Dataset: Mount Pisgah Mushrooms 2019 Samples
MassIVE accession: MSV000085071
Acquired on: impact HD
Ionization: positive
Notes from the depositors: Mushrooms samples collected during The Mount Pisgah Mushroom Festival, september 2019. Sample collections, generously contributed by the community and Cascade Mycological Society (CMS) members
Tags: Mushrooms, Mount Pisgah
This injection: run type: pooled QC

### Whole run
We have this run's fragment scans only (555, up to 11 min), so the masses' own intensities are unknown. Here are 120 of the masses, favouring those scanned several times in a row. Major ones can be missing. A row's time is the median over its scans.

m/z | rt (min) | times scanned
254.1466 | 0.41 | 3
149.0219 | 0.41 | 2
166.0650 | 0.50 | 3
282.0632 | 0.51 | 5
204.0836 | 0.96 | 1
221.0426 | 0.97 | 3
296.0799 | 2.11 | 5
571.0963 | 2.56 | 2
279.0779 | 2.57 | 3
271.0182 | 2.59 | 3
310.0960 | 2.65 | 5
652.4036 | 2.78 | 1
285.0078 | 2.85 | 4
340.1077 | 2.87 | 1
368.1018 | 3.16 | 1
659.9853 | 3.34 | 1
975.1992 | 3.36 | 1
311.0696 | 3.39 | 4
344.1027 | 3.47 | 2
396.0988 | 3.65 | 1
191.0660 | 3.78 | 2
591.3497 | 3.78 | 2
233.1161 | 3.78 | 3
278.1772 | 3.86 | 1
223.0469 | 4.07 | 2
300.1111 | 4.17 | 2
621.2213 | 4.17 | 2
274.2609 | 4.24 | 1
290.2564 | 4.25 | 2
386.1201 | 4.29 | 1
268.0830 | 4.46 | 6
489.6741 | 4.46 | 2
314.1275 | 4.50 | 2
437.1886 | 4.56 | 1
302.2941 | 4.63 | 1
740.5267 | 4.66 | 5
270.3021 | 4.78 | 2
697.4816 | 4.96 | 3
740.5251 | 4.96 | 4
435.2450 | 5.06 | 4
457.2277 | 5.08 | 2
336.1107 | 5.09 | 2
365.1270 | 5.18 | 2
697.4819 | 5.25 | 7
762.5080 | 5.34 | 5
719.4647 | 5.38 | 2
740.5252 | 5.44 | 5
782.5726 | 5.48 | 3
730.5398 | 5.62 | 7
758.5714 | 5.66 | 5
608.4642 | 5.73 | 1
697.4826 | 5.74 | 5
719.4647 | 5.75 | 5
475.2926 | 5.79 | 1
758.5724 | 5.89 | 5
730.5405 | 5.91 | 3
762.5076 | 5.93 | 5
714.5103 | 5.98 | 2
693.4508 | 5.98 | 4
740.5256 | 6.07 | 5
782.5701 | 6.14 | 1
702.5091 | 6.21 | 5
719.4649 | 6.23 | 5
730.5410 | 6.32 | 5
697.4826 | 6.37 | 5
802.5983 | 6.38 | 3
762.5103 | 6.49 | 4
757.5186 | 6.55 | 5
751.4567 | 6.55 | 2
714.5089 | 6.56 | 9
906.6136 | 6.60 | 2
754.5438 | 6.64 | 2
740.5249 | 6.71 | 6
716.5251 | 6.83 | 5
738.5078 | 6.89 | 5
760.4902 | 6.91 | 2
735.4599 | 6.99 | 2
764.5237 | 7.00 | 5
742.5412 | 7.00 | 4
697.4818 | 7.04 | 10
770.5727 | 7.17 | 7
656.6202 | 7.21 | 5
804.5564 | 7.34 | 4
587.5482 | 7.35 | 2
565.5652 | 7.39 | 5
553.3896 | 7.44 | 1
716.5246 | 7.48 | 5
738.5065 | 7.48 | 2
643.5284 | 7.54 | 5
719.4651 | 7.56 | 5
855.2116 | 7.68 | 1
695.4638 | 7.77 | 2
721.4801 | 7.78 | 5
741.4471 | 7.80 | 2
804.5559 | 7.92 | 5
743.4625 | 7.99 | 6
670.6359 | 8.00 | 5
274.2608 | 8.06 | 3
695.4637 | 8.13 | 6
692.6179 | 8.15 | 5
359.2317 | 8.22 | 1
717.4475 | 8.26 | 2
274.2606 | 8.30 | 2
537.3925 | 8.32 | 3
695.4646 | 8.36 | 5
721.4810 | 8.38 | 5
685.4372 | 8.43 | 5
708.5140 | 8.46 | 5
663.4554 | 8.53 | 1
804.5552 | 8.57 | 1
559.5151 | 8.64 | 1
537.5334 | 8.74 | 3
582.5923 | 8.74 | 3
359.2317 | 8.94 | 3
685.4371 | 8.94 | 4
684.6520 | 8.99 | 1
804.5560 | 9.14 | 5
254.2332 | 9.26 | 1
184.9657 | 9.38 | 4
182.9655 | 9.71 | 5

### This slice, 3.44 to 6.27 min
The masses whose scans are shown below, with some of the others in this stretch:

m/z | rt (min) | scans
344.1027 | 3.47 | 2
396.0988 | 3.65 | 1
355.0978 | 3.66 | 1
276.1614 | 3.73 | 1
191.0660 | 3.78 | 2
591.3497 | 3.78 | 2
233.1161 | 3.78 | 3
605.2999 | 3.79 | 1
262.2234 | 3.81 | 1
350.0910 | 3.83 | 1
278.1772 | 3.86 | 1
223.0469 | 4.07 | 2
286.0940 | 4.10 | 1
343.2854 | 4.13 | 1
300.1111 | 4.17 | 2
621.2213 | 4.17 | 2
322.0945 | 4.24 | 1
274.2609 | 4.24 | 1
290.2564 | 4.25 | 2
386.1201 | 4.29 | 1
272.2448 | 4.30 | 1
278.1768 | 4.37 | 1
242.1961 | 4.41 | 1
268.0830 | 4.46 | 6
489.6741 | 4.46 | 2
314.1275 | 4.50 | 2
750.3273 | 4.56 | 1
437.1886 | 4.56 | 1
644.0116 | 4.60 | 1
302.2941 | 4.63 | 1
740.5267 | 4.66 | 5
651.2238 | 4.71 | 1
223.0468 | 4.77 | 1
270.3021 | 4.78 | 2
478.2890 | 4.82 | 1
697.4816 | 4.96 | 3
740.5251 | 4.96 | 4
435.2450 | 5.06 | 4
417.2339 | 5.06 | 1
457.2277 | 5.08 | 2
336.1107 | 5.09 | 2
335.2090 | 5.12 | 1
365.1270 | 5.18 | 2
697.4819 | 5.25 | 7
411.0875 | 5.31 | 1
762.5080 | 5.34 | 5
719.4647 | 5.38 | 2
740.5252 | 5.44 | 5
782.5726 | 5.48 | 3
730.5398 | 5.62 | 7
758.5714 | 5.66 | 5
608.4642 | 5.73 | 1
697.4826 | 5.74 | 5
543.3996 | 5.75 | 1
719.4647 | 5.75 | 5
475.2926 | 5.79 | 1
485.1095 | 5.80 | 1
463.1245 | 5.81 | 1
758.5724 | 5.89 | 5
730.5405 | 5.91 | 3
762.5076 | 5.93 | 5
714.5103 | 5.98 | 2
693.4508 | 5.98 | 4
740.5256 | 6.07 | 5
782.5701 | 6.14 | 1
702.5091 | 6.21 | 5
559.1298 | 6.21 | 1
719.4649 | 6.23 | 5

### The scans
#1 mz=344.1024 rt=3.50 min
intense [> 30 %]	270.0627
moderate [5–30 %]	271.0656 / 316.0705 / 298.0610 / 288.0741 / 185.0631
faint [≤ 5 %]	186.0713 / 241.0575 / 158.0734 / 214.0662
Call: Losses from the precursor: C2H4 to 316.0705, C2H6O to 298.0610.

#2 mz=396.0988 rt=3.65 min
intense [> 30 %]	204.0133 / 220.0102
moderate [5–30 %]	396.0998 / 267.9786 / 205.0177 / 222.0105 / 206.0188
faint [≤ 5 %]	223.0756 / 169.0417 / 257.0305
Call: Unknown.

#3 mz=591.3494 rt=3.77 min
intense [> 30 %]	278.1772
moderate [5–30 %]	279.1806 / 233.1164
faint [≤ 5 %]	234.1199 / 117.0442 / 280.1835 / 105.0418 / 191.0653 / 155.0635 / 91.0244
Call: Ranked ion formulas (unconfirmed): C28H51N2O11+, score 0.10.

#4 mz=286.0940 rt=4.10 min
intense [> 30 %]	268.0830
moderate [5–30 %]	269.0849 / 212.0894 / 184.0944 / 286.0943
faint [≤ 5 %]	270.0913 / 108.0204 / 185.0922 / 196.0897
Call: Losses from the precursor: H2O to 268.0830. Ranked ion formulas (unconfirmed): C12H16NO7+, score 0.47.

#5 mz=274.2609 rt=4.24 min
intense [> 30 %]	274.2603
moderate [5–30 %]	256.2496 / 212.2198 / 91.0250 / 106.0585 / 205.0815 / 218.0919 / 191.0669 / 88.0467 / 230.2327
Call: Losses from the precursor: H2O to 256.2496.

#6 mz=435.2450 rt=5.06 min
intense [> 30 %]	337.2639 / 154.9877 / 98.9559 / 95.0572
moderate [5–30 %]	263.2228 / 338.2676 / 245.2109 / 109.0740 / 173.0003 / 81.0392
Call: No confident match or formula.

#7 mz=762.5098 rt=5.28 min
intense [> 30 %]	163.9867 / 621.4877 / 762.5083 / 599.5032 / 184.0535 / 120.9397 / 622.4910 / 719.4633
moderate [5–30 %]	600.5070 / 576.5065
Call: Best ion formula, uncertain: C43H73NO8P+.
Fragment ions: 599.5032 = C39H67O4+ loss of C4H6NO4P; 621.4877 = C41H65O4+ loss of C2H8NO4P; 719.4633 = C41H68O8P+ loss of C2H5N; 762.5083 = precursor

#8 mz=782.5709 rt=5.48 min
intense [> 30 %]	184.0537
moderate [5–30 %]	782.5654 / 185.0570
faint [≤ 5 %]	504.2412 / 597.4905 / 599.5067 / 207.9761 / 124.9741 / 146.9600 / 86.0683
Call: Best ion formula, uncertain: C44H81NO8P+. This ion alone may not settle the call.

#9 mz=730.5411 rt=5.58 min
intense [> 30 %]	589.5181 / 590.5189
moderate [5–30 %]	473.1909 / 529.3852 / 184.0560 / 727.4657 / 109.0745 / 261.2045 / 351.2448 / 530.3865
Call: phosphatidylethanolamine; PE 35:2; C40H76NO8P; [M+H]+.
Fragment ions: 529.3852 = C26H58O8P+; 589.5181 = C38H69O4+ loss of C2H8NO4P

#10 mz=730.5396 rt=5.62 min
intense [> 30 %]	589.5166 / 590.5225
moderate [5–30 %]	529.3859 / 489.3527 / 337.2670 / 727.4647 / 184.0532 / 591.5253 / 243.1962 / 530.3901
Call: PE 35:2, C40H76NO8P, [M+H]+; phosphatidylethanolamine by its class-specific fragments.
Fragment ions: 243.1962 = C14H27O3+; 529.3859 = C26H58O8P+; 589.5166 = C38H69O4+ loss of C2H8NO4P

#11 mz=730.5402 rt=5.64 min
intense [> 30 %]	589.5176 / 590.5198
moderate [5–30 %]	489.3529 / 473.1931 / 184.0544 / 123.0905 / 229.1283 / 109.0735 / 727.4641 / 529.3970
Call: Lipid: PE 35:2 (C40H76NO8P, [M+H]+).
Fragment ions: 589.5176 = C38H69O4+ loss of C2H8NO4P

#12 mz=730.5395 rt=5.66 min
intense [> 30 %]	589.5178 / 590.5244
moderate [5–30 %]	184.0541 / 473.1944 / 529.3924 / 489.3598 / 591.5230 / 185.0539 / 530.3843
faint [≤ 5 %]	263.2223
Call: Lipid: PE 35:2 (C40H76NO8P, [M+H]+).
Fragment ions: 263.2223 = C14H31O4+; 530.3843 = C25H57NO8P+; 589.5178 = C38H69O4+ loss of C2H8NO4P; 590.5244 = C34H73NO4P+ loss of C6H4O4

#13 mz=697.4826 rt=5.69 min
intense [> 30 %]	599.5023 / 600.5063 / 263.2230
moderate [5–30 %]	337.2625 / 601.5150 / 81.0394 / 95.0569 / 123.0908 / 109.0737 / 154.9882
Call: C39H70O8P+; most likely C39H69O8P as [M+H]+. No structure assigned. Likely class: Glycerophospholipids.
Fragment ions: 263.2230 = C14H31O4+; 599.5023 = C39H67O4+ loss of H3PO4

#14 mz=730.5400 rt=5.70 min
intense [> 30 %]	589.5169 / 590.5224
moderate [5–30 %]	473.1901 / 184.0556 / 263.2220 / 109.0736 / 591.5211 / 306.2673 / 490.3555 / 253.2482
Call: PE 35:2, C40H76NO8P, [M+H]+; phosphatidylethanolamine by its class-specific fragments.
Fragment ions: 263.2220 = C14H31O4+; 589.5169 = C38H69O4+ loss of C2H8NO4P

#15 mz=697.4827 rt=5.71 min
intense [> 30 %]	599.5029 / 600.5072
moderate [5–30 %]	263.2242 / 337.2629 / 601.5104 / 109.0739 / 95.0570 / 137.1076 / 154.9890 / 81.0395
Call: C39H70O8P+; most likely C39H69O8P as [M+H]+. No structure assigned. Likely class: Glycerophospholipids.
Fragment ions: 154.9890 = C6H4O3P+; 599.5029 = C39H67O4+ loss of H3PO4

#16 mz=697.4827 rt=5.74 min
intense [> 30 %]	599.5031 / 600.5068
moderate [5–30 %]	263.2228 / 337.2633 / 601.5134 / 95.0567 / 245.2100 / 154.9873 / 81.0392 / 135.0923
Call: C39H70O8P+; most likely C39H69O8P as [M+H]+. No structure assigned. Likely class: Glycerophospholipids.
Fragment ions: 245.2100 = C14H29O3+; 263.2228 = C14H31O4+; 599.5031 = C39H67O4+ loss of H3PO4

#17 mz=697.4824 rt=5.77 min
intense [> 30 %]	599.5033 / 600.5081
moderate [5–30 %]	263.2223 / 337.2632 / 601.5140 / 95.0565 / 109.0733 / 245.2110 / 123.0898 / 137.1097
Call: C39H70O8P+; most likely C39H69O8P as [M+H]+. No structure assigned. Likely class: Glycerophospholipids.
Fragment ions: 245.2110 = C14H29O3+; 263.2223 = C14H31O4+; 599.5033 = C39H67O4+ loss of H3PO4

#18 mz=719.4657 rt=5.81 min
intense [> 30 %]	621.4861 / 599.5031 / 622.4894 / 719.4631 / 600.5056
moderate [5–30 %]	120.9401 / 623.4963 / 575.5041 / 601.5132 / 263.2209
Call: Comes out with scan 13, and the two masses fit one molecule, C39H69O8P, as [M+H]+ there and [M+Na]+ here. A weak lead: PA 36:4, C39H69O8P, [M+Na]+.
Fragment ions: 263.2209 = C14H31O4+; 599.5031 = C37H68NaO4+ loss of C2HO4P; 621.4861 = C39H66NaO4+ loss of H3PO4; 719.4631 = precursor

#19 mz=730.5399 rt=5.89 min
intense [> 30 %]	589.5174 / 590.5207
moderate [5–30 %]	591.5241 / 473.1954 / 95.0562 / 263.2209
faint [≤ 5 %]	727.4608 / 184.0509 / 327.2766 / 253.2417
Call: Lipid: PE 35:2 (C40H76NO8P, [M+H]+). Only the total of carbons and double bonds is known.
Fragment ions: 263.2209 = C14H31O4+; 589.5174 = C38H69O4+ loss of C2H8NO4P

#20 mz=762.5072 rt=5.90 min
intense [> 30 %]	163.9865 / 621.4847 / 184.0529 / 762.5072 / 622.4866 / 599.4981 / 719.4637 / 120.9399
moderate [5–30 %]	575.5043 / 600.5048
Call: A weak lead: PE 38:7, C43H72NO8P, [M+H]+.
Fragment ions: 575.5043 = C37H67O4+ loss of C6H6NO4P; 719.4637 = C41H68O8P+ loss of C2H5N; 762.5072 = precursor

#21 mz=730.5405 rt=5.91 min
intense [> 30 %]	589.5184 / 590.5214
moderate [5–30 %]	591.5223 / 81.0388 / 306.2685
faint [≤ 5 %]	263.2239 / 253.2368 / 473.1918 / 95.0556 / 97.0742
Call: Lipid: PE 35:2 (C40H76NO8P, [M+H]+).
Fragment ions: 589.5184 = C38H69O4+ loss of C2H8NO4P

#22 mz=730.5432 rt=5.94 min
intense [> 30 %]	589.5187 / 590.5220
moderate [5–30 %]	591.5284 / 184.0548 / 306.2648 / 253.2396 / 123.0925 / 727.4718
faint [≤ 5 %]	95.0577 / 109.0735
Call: phosphatidylethanolamine; PE 35:2; C40H76NO8P; [M+H]+.
Fragment ions: 306.2648 = C16H36NO4+; 589.5187 = C38H69O4+ loss of C2H8NO4P

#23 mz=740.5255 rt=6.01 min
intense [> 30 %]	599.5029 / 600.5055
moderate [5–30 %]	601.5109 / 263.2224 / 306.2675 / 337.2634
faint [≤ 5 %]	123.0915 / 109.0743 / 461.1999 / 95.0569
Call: Level 3: PE 36:4 | C41H74NO8P | [M+H]+.
Fragment ions: 263.2224 = C14H31O4+; 599.5029 = C39H67O4+ loss of C2H8NO4P

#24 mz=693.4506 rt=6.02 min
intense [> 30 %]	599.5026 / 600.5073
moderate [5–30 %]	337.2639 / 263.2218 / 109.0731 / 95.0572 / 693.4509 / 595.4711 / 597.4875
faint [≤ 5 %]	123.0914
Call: Best ion formula, uncertain: C39H66O8P+. Some main peaks are unassigned, so the spectrum may be mixed.

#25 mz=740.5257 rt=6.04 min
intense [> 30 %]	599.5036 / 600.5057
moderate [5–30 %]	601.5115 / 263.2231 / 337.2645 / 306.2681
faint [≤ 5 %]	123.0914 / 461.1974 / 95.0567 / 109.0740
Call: Lipid: PE 36:4 (C41H74NO8P, [M+H]+).
Fragment ions: 263.2231 = C14H31O4+; 599.5036 = C39H67O4+ loss of C2H8NO4P

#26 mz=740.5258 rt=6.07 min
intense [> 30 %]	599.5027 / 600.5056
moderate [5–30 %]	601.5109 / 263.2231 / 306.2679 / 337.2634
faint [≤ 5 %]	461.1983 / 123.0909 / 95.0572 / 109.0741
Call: Level 3: PE 36:4 | C41H74NO8P | [M+H]+.
Fragment ions: 263.2231 = C14H31O4+; 599.5027 = C39H67O4+ loss of C2H8NO4P

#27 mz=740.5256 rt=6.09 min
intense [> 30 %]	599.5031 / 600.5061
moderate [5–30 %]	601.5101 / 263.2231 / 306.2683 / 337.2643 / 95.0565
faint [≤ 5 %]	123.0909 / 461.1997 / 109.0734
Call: Lipid: PE 36:4 (C41H74NO8P, [M+H]+).
Fragment ions: 263.2231 = C14H31O4+; 599.5031 = C39H67O4+ loss of C2H8NO4P

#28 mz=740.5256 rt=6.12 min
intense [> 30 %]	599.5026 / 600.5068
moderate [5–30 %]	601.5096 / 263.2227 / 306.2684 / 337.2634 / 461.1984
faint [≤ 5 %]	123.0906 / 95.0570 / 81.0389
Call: phosphatidylethanolamine; PE 36:4; C41H74NO8P; [M+H]+. Only the total of carbons and double bonds is known.
Fragment ions: 263.2227 = C14H31O4+; 599.5026 = C39H67O4+ loss of C2H8NO4P

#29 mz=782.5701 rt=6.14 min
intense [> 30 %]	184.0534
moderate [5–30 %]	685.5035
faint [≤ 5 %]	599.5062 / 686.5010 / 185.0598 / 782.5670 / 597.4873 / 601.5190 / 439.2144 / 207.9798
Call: Best ion formula, uncertain: C44H81NO8P+. This ion alone may not settle the call.

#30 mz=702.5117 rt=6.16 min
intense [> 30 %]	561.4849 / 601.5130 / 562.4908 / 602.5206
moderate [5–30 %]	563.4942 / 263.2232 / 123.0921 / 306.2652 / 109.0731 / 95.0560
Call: phosphatidylethanolamine; PE 33:2; C38H72NO8P; [M+H]+.
Fragment ions: 263.2232 = C17H29NO+•; 306.2652 = C16H36NO4+; 561.4849 = C36H65O4+ loss of C2H8NO4P

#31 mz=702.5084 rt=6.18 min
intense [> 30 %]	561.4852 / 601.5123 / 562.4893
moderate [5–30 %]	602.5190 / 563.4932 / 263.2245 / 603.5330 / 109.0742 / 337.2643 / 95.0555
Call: Level 3: PE 33:2 | C38H72NO8P | [M+H]+.
Fragment ions: 263.2245 = C17H29NO+•; 561.4852 = C36H65O4+ loss of C2H8NO4P

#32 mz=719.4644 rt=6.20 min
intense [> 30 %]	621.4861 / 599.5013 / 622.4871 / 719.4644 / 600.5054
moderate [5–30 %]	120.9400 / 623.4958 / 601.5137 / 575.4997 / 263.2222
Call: A weak lead: PA 36:4, C39H69O8P, [M+Na]+.
Fragment ions: 263.2222 = C14H31O4+; 599.5013 = C37H68NaO4+ loss of C2HO4P; 621.4861 = C39H66NaO4+ loss of H3PO4; 719.4644 = precursor

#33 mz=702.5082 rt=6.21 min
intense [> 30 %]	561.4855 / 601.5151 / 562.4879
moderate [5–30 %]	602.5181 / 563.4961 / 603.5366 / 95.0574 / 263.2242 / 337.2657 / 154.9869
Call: PE 33:2, C38H72NO8P, [M+H]+; phosphatidylethanolamine by its class-specific fragments.
Fragment ions: 263.2242 = C17H29NO+•; 561.4855 = C36H65O4+ loss of C2H8NO4P

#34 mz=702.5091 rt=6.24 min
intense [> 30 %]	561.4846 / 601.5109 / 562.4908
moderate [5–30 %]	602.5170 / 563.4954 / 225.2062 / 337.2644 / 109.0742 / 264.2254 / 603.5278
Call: Fragments are those of a phosphatidylethanolamine. Mass fits PE 33:2, C38H72NO8P, as [M+H]+. Sum composition; the individual chains are not resolved.

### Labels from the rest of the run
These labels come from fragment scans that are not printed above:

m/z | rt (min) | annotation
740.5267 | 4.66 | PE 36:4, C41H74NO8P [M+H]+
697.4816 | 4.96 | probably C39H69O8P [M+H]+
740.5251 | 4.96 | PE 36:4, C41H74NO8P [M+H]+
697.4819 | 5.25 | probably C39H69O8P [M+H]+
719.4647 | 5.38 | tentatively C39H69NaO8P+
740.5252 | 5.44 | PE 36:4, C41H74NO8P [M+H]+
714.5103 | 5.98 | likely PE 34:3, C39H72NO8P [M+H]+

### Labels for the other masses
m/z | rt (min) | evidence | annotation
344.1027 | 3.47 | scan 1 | no label
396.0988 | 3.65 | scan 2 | no label
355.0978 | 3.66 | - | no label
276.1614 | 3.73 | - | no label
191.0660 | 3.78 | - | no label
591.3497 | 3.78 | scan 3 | no label
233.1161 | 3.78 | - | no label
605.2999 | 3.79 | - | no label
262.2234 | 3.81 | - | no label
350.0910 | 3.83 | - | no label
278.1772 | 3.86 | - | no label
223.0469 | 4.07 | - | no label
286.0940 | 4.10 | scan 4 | no label
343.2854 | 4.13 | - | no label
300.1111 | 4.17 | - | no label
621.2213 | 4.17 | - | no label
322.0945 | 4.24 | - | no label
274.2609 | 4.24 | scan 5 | no label
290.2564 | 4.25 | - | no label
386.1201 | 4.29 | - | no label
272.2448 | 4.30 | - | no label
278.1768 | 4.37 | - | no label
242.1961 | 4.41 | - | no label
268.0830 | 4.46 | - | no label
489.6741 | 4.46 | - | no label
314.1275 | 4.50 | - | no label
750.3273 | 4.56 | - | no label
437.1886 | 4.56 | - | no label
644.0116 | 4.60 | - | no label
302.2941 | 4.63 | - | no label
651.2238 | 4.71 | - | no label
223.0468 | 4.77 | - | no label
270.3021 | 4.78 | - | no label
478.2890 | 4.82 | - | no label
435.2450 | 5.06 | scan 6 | no label
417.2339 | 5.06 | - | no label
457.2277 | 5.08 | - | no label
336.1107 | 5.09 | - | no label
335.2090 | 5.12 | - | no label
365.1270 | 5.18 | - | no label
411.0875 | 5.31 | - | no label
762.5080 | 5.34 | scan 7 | tentatively C43H73NO8P+
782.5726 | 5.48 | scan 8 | tentatively C44H81NO8P+
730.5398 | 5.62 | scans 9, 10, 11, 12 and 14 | PE 35:2, C40H76NO8P [M+H]+
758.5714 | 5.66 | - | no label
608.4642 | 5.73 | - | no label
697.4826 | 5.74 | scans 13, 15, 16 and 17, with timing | probably [M+H]+ of the molecule that gives 719.4647 (tentatively PA 36:4)
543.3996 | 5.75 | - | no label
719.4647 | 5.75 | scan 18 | tentatively PA 36:4, C39H69O8P [M+Na]+
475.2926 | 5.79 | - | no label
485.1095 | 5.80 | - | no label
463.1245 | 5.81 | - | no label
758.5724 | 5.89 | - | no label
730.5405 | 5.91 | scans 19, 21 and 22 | PE 35:2, C40H76NO8P [M+H]+
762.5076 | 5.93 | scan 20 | tentatively PE 38:7, C43H72NO8P [M+H]+
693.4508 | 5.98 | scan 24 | tentatively C39H66O8P+ (the spectrum may be mixed)
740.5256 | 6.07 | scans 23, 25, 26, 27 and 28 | PE 36:4, C41H74NO8P [M+H]+
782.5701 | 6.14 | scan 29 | tentatively C44H81NO8P+
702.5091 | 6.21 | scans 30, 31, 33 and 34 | PE 33:2, C38H72NO8P [M+H]+
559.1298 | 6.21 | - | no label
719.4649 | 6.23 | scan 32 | tentatively PA 36:4, C39H69O8P [M+Na]+

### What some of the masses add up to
- At 5.75 min, 2 masses probably come from one molecule, tentatively PA 36:4 (C39H69O8P): 719.4647 [M+Na]+ and 697.4826 [M+H]+.